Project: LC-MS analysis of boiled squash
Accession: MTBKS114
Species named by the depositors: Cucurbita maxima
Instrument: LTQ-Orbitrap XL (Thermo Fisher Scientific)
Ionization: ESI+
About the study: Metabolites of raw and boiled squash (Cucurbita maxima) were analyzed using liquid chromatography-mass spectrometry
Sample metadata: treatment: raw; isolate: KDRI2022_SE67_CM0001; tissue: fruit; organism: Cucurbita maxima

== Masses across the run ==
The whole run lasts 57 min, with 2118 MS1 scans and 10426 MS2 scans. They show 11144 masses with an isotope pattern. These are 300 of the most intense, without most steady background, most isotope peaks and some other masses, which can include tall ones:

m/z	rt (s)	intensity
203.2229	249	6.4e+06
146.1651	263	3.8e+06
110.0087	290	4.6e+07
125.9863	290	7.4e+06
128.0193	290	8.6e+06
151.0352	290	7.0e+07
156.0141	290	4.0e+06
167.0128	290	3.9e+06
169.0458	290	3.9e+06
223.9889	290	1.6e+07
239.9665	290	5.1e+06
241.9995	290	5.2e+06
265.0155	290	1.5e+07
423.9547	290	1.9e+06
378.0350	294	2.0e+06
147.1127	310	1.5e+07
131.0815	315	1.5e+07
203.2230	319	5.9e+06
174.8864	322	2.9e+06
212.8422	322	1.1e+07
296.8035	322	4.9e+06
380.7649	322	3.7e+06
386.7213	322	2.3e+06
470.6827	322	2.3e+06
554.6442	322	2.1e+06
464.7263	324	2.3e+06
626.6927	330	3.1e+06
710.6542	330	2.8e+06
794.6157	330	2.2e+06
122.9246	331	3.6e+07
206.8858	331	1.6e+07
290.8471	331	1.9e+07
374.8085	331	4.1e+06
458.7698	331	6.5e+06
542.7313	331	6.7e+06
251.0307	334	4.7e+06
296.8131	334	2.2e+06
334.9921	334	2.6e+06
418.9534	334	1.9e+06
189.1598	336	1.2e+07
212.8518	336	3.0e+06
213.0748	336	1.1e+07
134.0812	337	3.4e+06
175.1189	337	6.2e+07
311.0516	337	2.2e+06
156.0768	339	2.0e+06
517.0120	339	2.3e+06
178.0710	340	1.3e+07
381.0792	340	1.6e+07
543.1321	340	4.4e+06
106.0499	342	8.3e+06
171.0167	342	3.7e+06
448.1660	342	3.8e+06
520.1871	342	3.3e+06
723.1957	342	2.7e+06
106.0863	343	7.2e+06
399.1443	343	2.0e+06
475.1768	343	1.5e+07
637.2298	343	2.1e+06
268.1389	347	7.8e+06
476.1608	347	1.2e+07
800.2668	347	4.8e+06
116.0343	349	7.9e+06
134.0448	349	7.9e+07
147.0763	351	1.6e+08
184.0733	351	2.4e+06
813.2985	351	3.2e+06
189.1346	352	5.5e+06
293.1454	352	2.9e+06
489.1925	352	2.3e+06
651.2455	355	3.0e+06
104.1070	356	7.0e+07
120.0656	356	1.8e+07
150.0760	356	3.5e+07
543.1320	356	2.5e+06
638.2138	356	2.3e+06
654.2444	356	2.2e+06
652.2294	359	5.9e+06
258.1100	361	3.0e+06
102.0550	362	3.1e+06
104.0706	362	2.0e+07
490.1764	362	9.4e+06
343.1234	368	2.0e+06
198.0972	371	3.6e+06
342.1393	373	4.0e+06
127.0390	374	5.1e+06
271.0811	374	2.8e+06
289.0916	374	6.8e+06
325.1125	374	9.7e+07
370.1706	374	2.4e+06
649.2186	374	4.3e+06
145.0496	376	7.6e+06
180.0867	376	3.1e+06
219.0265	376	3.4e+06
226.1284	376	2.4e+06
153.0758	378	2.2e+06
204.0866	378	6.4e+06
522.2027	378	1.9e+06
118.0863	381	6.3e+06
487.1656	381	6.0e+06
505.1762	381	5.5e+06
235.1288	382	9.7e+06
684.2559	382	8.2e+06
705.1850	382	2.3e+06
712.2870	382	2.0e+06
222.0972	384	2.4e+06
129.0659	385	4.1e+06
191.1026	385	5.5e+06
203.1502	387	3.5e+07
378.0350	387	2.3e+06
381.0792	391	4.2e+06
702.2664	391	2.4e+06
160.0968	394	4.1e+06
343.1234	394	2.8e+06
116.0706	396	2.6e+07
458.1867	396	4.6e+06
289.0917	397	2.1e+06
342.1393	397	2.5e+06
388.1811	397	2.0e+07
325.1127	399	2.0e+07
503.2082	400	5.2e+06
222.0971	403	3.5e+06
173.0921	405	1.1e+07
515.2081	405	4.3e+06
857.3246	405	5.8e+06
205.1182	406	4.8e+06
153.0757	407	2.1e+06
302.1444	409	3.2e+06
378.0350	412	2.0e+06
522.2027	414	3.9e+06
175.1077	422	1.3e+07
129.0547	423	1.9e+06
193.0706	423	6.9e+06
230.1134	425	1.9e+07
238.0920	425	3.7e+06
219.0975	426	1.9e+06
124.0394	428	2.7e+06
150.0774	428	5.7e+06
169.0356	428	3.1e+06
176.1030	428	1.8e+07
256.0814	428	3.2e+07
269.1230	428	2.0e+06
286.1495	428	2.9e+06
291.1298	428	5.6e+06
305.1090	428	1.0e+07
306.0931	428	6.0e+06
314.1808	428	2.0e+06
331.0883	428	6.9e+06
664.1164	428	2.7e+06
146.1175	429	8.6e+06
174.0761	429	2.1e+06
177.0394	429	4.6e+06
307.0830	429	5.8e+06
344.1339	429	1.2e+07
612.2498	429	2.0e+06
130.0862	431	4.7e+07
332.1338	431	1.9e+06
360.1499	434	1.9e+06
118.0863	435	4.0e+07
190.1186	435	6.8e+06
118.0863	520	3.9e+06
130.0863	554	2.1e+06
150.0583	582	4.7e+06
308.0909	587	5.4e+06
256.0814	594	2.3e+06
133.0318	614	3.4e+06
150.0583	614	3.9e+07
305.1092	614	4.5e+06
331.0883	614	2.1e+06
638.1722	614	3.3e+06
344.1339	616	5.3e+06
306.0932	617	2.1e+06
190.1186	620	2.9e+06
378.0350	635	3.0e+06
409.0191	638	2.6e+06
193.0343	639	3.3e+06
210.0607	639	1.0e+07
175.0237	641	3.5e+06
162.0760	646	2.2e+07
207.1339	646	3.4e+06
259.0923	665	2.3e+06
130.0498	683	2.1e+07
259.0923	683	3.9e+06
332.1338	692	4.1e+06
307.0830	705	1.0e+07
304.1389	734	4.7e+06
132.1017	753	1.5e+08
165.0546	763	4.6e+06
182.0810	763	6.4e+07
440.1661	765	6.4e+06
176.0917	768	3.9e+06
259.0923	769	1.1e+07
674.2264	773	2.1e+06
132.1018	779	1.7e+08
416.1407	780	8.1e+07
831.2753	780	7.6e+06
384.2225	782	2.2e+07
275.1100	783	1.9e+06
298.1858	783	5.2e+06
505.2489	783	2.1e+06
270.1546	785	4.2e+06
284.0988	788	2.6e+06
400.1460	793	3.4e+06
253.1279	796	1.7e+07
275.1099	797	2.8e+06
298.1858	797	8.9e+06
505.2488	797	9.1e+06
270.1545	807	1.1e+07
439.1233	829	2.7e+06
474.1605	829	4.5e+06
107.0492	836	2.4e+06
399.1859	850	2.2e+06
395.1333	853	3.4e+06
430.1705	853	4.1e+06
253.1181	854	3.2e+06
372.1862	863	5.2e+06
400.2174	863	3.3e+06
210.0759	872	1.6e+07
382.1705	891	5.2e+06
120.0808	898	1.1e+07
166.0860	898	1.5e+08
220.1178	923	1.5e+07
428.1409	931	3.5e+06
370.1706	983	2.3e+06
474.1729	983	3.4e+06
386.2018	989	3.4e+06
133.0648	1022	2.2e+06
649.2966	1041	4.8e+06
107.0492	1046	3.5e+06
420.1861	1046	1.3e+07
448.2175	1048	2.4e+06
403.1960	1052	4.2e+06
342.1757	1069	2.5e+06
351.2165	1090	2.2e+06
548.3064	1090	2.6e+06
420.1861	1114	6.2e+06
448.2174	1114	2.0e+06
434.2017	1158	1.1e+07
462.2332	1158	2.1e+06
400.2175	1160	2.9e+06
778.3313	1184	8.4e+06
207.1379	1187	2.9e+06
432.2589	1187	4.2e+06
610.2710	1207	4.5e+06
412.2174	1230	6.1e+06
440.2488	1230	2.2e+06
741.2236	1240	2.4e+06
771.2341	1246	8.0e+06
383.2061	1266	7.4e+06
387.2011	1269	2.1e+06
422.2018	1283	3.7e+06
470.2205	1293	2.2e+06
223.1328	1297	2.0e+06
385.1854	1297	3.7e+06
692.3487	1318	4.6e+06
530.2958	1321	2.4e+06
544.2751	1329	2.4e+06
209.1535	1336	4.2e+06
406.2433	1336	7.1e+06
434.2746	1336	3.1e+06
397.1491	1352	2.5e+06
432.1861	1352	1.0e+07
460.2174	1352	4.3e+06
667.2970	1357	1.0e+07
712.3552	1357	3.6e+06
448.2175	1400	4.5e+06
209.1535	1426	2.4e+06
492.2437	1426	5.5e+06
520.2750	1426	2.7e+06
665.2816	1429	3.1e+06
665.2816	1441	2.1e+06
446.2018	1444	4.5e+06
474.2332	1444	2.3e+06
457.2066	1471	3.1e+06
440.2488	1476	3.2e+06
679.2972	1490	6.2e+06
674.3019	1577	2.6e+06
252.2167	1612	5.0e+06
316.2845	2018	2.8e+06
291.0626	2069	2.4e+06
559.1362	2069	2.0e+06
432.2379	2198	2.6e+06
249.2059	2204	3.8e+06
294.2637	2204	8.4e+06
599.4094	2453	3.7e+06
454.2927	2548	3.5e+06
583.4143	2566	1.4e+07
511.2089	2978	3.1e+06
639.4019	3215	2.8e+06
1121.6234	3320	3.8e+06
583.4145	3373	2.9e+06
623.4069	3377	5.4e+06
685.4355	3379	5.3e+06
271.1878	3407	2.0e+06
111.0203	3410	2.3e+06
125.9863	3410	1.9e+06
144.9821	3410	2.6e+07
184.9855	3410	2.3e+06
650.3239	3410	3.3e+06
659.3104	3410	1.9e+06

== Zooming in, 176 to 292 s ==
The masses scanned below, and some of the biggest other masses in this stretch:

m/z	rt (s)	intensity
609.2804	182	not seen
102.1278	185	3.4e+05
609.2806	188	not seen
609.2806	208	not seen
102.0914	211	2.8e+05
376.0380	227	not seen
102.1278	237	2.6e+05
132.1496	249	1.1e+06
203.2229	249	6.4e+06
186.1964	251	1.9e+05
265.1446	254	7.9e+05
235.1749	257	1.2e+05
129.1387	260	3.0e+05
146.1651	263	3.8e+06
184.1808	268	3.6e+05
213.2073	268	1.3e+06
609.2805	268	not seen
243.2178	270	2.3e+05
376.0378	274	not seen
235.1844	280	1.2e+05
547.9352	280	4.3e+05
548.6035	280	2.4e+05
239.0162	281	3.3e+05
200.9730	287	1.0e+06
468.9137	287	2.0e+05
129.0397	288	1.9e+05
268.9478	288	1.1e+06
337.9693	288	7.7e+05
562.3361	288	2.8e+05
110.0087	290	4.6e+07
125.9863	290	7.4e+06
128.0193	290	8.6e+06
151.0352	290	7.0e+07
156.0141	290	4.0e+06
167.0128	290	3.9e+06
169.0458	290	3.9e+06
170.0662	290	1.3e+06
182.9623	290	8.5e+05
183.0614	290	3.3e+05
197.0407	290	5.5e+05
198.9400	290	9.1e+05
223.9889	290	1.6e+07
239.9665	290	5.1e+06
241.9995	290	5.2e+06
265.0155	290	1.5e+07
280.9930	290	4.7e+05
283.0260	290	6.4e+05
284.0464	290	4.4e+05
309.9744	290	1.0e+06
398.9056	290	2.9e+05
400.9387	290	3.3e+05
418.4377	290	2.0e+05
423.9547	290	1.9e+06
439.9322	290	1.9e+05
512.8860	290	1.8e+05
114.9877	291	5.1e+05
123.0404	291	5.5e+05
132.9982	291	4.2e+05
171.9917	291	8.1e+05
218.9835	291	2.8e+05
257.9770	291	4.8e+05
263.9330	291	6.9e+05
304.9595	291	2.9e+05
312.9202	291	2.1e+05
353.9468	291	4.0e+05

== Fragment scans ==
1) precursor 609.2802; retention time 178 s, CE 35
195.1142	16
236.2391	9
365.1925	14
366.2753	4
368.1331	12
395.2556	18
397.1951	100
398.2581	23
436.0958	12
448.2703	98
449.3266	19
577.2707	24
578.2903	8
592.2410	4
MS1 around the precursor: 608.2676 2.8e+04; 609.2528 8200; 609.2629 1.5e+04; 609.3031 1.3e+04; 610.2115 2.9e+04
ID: Tentatively Reserpine, COC(=O)C1C2CC3c4[nH]c5cc(OC)ccc5c4CCN3CC2CC(OC(=O)c2cc(OC)c(OC)c(OC)c2)C1OC (C33H40N2O9, [M+H]+). This scan alone may not settle the call. (p = 0.64).
Candidates for C33H40N2O9 [M+H]+, with the chance of each:
- 64% Reserpine, COC(=O)C1C2CC3c4[nH]c5cc(OC)ccc5c4CCN3CC2CC(OC(=O)c2cc(OC)c(OC)c(OC)c2)C1OC
- 15% Methoserpidine, COC(=O)C1C2CC3c4[nH]c5ccc(OC)cc5c4CCN3CC2CC(OC(=O)c2cc(OC)c(OC)c(OC)c2)C1OC
- 3% COC(=O)C1C2CC3c4[nH]c5cc(CO)ccc5c4CCN3CC2CC(OC(=O)c2cc(OC)c(OC)c(OC)c2)C1OC
- 18% not listed
Peak formulas, by exact mass:
- 195.1142 = C10H15N2O2+
- 236.2391 = C16H30N+
- 368.1331 = C17H22NO8+

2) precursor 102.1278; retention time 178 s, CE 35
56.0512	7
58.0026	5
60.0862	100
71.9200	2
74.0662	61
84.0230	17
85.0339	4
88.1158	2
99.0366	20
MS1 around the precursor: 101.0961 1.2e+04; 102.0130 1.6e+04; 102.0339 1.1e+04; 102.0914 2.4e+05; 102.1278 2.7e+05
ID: Best ion formula, uncertain: C6H16N+. Much of the strong signal is not assigned to this ion. The spectrum may be mixed.

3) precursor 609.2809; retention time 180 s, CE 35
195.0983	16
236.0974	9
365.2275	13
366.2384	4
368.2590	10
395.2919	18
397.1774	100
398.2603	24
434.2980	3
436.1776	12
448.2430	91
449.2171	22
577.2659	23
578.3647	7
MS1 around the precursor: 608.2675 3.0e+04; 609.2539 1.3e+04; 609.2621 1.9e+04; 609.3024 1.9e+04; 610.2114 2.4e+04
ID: Tentatively Reserpine, COC(=O)C1C2CC3c4[nH]c5cc(OC)ccc5c4CCN3CC2CC(OC(=O)c2cc(OC)c(OC)c(OC)c2)C1OC (C33H40N2O9, [M+H]+). This scan alone may not settle the call. (p = 0.51).
Candidates for C33H40N2O9 [M+H]+, with the chance of each:
- 51% Reserpine, COC(=O)C1C2CC3c4[nH]c5cc(OC)ccc5c4CCN3CC2CC(OC(=O)c2cc(OC)c(OC)c(OC)c2)C1OC
- 16% Methoserpidine, COC(=O)C1C2CC3c4[nH]c5ccc(OC)cc5c4CCN3CC2CC(OC(=O)c2cc(OC)c(OC)c(OC)c2)C1OC
- 33% not listed
Peak formulas, by exact mass:
- 195.0983 = C6H15N2O5+
- 368.2590 = C24H34NO2+
- 436.1776 = C25H26NO6+
- 449.2171 = C24H33O8+

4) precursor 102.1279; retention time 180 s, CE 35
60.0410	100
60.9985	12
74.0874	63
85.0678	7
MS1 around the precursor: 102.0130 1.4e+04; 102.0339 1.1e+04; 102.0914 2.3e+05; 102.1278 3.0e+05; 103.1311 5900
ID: Best ion formula, uncertain: C6H16N+. Much of the strong signal is not assigned to this ion.

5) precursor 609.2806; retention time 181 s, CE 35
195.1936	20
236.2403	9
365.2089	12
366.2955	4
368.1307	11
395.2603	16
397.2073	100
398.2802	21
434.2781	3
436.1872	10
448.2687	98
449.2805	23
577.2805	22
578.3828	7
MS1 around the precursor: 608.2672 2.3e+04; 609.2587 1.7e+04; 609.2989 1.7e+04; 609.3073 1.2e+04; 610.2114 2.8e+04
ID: Tentatively Reserpine, COC(=O)C1C2CC3c4[nH]c5cc(OC)ccc5c4CCN3CC2CC(OC(=O)c2cc(OC)c(OC)c(OC)c2)C1OC (C33H40N2O9, [M+H]+). This scan alone may not settle the call. (p = 0.64).
Candidates for C33H40N2O9 [M+H]+, with the chance of each:
- 64% Reserpine, COC(=O)C1C2CC3c4[nH]c5cc(OC)ccc5c4CCN3CC2CC(OC(=O)c2cc(OC)c(OC)c(OC)c2)C1OC
- 15% Methoserpidine, COC(=O)C1C2CC3c4[nH]c5ccc(OC)cc5c4CCN3CC2CC(OC(=O)c2cc(OC)c(OC)c(OC)c2)C1OC
- 3% COC(=O)C1C2CC3c4[nH]c5cc(CO)ccc5c4CCN3CC2CC(OC(=O)c2cc(OC)c(OC)c(OC)c2)C1OC
- 18% not listed
Peak formulas, by exact mass:
- 368.1307 = C17H22NO8+
- 395.2603 = C26H35O3+
- 449.2805 = C28H37N2O3+

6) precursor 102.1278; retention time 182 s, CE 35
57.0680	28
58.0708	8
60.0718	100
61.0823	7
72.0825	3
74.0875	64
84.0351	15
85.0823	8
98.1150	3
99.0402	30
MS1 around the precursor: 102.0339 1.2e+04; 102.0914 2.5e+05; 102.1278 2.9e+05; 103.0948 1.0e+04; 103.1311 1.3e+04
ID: Best ion formula, uncertain: C6H16N+. This scan alone may not settle the call. Much of the strong signal is not assigned to this ion.

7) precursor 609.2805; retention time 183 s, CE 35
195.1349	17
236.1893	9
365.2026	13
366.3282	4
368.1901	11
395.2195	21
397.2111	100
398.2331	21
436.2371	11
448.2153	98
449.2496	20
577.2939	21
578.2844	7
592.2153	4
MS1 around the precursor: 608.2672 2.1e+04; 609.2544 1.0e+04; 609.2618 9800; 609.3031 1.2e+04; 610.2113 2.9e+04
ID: Tentatively Reserpine, COC(=O)C1C2CC3c4[nH]c5cc(OC)ccc5c4CCN3CC2CC(OC(=O)c2cc(OC)c(OC)c(OC)c2)C1OC (C33H40N2O9, [M+H]+). (p = 0.56).
Candidates for C33H40N2O9 [M+H]+, with the chance of each:
- 56% Reserpine, COC(=O)C1C2CC3c4[nH]c5cc(OC)ccc5c4CCN3CC2CC(OC(=O)c2cc(OC)c(OC)c(OC)c2)C1OC
- 6% Methoserpidine, COC(=O)C1C2CC3c4[nH]c5ccc(OC)cc5c4CCN3CC2CC(OC(=O)c2cc(OC)c(OC)c(OC)c2)C1OC
- 38% not listed
Peak formulas, by exact mass:
- 195.1349 = C7H19N2O4+
- 365.2026 = C26H25N2+
- 368.1901 = C15H30NO9+
- 397.2111 = C23H29N2O4+
- 398.2331 = C24H32NO4+

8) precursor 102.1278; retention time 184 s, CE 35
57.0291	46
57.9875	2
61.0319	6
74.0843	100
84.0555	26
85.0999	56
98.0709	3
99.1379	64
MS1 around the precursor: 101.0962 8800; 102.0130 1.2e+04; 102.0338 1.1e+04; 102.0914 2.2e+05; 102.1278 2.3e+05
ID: Best ion formula, uncertain: C6H16N+. Much of the strong signal is not assigned to this ion. The spectrum may be mixed.

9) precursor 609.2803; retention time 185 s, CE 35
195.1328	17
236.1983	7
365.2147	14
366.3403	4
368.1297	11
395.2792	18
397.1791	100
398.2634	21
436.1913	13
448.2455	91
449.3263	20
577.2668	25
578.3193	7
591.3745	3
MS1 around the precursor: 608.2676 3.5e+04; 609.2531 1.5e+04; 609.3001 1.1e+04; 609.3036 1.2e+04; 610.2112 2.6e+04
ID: Tentatively Reserpine, COC(=O)C1C2CC3c4[nH]c5cc(OC)ccc5c4CCN3CC2CC(OC(=O)c2cc(OC)c(OC)c(OC)c2)C1OC or a related isomer (C33H40N2O9, [M+H]+). This scan alone may not settle the call. (p = 0.60).
Candidates for C33H40N2O9 [M+H]+, with the chance of each:
- 26% Reserpine, COC(=O)C1C2CC3c4[nH]c5cc(OC)ccc5c4CCN3CC2CC(OC(=O)c2cc(OC)c(OC)c(OC)c2)C1OC
- 10% Methoserpidine, COC(=O)C1C2CC3c4[nH]c5ccc(OC)cc5c4CCN3CC2CC(OC(=O)c2cc(OC)c(OC)c(OC)c2)C1OC
- 64% not listed
Peak formulas, by exact mass:
- 195.1328 = C7H19N2O4+

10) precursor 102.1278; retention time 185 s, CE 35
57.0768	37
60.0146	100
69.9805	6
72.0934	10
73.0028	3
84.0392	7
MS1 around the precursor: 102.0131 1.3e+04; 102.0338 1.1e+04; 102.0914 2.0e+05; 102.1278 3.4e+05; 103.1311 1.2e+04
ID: Best ion formula, uncertain: C6H16N+. Much of the strong signal is not assigned to this ion.

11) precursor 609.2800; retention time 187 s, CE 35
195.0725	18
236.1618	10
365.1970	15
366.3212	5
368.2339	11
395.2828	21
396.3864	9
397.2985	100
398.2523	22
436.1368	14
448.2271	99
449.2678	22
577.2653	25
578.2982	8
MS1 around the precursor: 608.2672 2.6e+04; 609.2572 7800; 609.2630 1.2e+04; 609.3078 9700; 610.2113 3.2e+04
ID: Best ion formula, uncertain: C33H41N2O9+. This scan alone may not settle the call. (p = 0.84).
Peak formulas, by exact mass:
- 365.1970 = C20H29O6+
- 436.1368 = C24H22NO7+
- 448.2271 = C31H30NO2+

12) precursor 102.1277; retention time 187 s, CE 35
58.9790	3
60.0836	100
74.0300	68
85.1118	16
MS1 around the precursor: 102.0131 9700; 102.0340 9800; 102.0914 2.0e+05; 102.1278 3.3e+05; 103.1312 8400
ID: Best ion formula, uncertain: C6H16N+. Much of the strong signal is not assigned to this ion.

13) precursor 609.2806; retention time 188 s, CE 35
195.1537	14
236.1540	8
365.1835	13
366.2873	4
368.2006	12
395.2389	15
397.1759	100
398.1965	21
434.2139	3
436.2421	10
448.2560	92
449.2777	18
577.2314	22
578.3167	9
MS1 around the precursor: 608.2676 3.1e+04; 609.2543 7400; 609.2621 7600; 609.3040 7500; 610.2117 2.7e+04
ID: Tentatively Reserpine, COC(=O)C1C2CC3c4[nH]c5cc(OC)ccc5c4CCN3CC2CC(OC(=O)c2cc(OC)c(OC)c(OC)c2)C1OC (C33H40N2O9, [M+H]+). This scan alone may not settle the call. (p = 0.51).
Candidates for C33H40N2O9 [M+H]+, with the chance of each:
- 51% Reserpine, COC(=O)C1C2CC3c4[nH]c5cc(OC)ccc5c4CCN3CC2CC(OC(=O)c2cc(OC)c(OC)c(OC)c2)C1OC
- 14% Methoserpidine, COC(=O)C1C2CC3c4[nH]c5ccc(OC)cc5c4CCN3CC2CC(OC(=O)c2cc(OC)c(OC)c(OC)c2)C1OC
- 3% COC(=O)C1C2CC3c4[nH]c5cc(CO)ccc5c4CCN3CC2CC(OC(=O)c2cc(OC)c(OC)c(OC)c2)C1OC
- 32% not listed
Peak formulas, by exact mass:
- 368.2006 = C26H26NO+
- 398.1965 = C23H28NO5+
- 449.2777 = C28H37N2O3+

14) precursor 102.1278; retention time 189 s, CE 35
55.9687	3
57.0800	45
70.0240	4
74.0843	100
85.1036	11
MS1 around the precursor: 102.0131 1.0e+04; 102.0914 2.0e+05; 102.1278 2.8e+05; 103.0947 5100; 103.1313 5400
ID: Best ion formula, uncertain: C6H16N+. Much of the strong signal is not assigned to this ion.

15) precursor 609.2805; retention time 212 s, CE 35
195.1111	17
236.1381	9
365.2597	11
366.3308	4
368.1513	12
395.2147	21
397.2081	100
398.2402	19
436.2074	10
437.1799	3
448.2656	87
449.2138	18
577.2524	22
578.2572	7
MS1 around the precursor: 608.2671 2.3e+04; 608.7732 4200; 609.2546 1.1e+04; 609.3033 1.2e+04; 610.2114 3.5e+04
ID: Tentatively Reserpine, COC(=O)C1C2CC3c4[nH]c5cc(OC)ccc5c4CCN3CC2CC(OC(=O)c2cc(OC)c(OC)c(OC)c2)C1OC (C33H40N2O9, [M+H]+). (p = 0.56).
Candidates for C33H40N2O9 [M+H]+, with the chance of each:
- 56% Reserpine, COC(=O)C1C2CC3c4[nH]c5cc(OC)ccc5c4CCN3CC2CC(OC(=O)c2cc(OC)c(OC)c(OC)c2)C1OC
- 6% Methoserpidine, COC(=O)C1C2CC3c4[nH]c5ccc(OC)cc5c4CCN3CC2CC(OC(=O)c2cc(OC)c(OC)c(OC)c2)C1OC
- 38% not listed
Peak formulas, by exact mass:
- 195.1111 = C10H15N2O2+
- 365.2597 = C24H33N2O+
- 368.1513 = C21H22NO5+
- 577.2524 = C32H37N2O8+ (loss of CH4O)

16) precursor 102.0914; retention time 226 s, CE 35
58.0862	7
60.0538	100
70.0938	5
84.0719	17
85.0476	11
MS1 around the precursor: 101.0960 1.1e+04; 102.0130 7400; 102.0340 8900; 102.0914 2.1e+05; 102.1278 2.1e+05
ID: Composition C5H12NO+; not identified further. This scan alone may not settle the call. Much of the strong signal is not assigned to this ion. The spectrum may be mixed.

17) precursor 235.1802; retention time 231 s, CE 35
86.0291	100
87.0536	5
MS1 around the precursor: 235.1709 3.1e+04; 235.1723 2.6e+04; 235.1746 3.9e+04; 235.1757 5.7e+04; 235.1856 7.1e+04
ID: Best ion formula, uncertain: C14H23N2O+. Much of the strong signal is not assigned to this ion.

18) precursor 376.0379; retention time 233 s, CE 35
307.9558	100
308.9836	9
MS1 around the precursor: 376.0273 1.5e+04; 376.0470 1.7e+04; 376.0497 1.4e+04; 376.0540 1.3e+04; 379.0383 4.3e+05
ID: Best ion formula, uncertain: C15H17Cl3N3O2+. This scan alone may not settle the call. Much of the strong signal is not assigned to this ion.

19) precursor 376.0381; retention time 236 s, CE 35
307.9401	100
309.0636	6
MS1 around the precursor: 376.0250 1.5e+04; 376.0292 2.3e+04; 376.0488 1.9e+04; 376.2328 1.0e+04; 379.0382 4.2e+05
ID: Best ion formula, uncertain: C15H17Cl3N3O2+. This scan alone may not settle the call. Much of the strong signal is not assigned to this ion.

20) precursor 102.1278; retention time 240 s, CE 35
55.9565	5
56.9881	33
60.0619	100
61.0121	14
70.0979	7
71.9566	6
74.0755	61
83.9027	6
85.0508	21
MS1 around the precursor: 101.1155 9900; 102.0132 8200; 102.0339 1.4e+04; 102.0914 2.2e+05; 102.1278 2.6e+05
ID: Best ion formula, uncertain: C6H16N+. Much of the strong signal is not assigned to this ion.

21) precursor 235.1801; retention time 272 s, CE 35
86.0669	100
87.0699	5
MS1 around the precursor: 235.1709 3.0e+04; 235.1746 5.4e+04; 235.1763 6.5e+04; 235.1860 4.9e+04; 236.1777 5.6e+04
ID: Best ion formula, uncertain: C14H23N2O+. Much of the strong signal is not assigned to this ion.

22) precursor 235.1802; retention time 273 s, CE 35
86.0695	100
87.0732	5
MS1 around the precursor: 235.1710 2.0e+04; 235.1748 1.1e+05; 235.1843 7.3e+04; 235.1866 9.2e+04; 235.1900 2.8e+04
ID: Best ion formula, uncertain: C14H23N2O+. Much of the strong signal is not assigned to this ion.

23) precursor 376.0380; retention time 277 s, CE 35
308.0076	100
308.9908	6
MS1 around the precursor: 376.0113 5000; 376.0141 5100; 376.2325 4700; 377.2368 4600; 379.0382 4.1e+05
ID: Tentatively Prochloraz, CCCN(CCOc1c(Cl)cc(Cl)cc1Cl)C(=O)n1ccnc1 (C15H16Cl3N3O2, [M+H]+). Much of the strong signal is not assigned to this ion.

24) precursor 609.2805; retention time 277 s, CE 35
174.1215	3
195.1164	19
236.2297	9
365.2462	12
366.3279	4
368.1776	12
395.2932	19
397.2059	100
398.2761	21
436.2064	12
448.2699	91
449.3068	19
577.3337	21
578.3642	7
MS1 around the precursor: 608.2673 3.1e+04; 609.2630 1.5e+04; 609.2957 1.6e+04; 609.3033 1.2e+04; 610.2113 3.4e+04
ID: Tentatively Reserpine, COC(=O)C1C2CC3c4[nH]c5cc(OC)ccc5c4CCN3CC2CC(OC(=O)c2cc(OC)c(OC)c(OC)c2)C1OC (C33H40N2O9, [M+H]+). (p = 0.56). Likely class: Corynanthean-type alkaloids.
Candidates for C33H40N2O9 [M+H]+, with the chance of each:
- 56% Reserpine, COC(=O)C1C2CC3c4[nH]c5cc(OC)ccc5c4CCN3CC2CC(OC(=O)c2cc(OC)c(OC)c(OC)c2)C1OC
- 6% Methoserpidine, COC(=O)C1C2CC3c4[nH]c5ccc(OC)cc5c4CCN3CC2CC(OC(=O)c2cc(OC)c(OC)c(OC)c2)C1OC
- 38% not listed
Peak formulas, by exact mass:
- 195.1164 = C15H15+
- 449.3068 = C30H41O3+

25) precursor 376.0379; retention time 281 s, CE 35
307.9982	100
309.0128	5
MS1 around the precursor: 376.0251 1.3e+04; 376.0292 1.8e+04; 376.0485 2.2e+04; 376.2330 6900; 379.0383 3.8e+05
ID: Tentatively Prochloraz, CCCN(CCOc1c(Cl)cc(Cl)cc1Cl)C(=O)n1ccnc1 (C15H16Cl3N3O2, [M+H]+). (p = 0.60).
Candidates for C15H16Cl3N3O2 [M+H]+, with the chance of each:
- 60% Prochloraz, CCCN(CCOc1c(Cl)cc(Cl)cc1Cl)C(=O)n1ccnc1
- 40% not listed
Peak formulas, by exact mass:
- 307.9982 = C12H13Cl3NO2+ (loss of C3H4N2)

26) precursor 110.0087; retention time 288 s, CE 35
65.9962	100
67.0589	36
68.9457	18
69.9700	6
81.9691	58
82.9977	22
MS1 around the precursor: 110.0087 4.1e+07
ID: Likely inorganic or metal-containing ion. This scan alone may not settle the call. (p = 0.77)

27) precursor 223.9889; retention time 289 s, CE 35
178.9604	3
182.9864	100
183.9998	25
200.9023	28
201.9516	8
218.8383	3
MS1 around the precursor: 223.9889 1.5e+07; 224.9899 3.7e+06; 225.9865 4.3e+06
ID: Likely inorganic or metal-containing ion. This scan alone may not settle the call. (p = 0.78)

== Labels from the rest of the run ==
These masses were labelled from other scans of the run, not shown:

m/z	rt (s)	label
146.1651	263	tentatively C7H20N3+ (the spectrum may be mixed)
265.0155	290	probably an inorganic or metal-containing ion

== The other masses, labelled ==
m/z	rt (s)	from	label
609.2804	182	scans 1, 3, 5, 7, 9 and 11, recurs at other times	tentatively Reserpine, C33H40N2O9 [M+H]+, often an added standard (not in the survey scan, so doubtful) (perhaps background, or a peak's tail)
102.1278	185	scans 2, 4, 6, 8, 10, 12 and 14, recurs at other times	tentatively C6H16N+ (the spectrum may be mixed) (perhaps background, or a peak's tail)
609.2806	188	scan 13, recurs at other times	tentatively Reserpine, C33H40N2O9 [M+H]+, often an added standard (not in the survey scan, so doubtful) (perhaps background, or a peak's tail)
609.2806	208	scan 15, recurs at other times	tentatively Reserpine, C33H40N2O9 [M+H]+, often an added standard (not in the survey scan, so doubtful) (perhaps background, or a peak's tail)
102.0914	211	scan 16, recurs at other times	probably C5H12NO+ (the spectrum may be mixed) (perhaps background, or a peak's tail)
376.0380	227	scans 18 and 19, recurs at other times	tentatively C15H17Cl3N3O2+ (the spectrum may be mixed) (not in the survey scan, so doubtful) (perhaps background, or a peak's tail)
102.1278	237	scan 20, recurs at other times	tentatively C6H16N+ (the spectrum may be mixed) (perhaps background, or a peak's tail)
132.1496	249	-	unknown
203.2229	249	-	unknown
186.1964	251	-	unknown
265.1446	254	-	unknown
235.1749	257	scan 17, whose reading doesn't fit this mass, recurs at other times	unknown (perhaps background, or a peak's tail)
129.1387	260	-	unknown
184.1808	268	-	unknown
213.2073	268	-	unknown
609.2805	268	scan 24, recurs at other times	tentatively Reserpine, C33H40N2O9 [M+H]+, often an added standard (not in the survey scan, so doubtful) (perhaps background, or a peak's tail)
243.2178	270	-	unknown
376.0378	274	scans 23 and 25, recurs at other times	tentatively Prochloraz, C15H16Cl3N3O2 [M+H]+ (the spectrum may be mixed) (not in the survey scan, so doubtful) (perhaps background, or a peak's tail)
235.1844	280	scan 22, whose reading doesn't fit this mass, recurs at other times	unknown (perhaps background, or a peak's tail)
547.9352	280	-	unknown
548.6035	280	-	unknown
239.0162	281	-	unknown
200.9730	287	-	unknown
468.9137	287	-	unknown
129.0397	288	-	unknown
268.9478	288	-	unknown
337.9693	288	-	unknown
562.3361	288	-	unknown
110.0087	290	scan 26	probably an inorganic or metal-containing ion
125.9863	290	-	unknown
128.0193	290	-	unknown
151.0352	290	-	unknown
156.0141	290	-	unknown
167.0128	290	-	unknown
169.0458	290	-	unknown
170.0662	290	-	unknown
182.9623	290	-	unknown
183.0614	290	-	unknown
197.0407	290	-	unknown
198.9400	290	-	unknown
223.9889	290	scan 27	probably an inorganic or metal-containing ion
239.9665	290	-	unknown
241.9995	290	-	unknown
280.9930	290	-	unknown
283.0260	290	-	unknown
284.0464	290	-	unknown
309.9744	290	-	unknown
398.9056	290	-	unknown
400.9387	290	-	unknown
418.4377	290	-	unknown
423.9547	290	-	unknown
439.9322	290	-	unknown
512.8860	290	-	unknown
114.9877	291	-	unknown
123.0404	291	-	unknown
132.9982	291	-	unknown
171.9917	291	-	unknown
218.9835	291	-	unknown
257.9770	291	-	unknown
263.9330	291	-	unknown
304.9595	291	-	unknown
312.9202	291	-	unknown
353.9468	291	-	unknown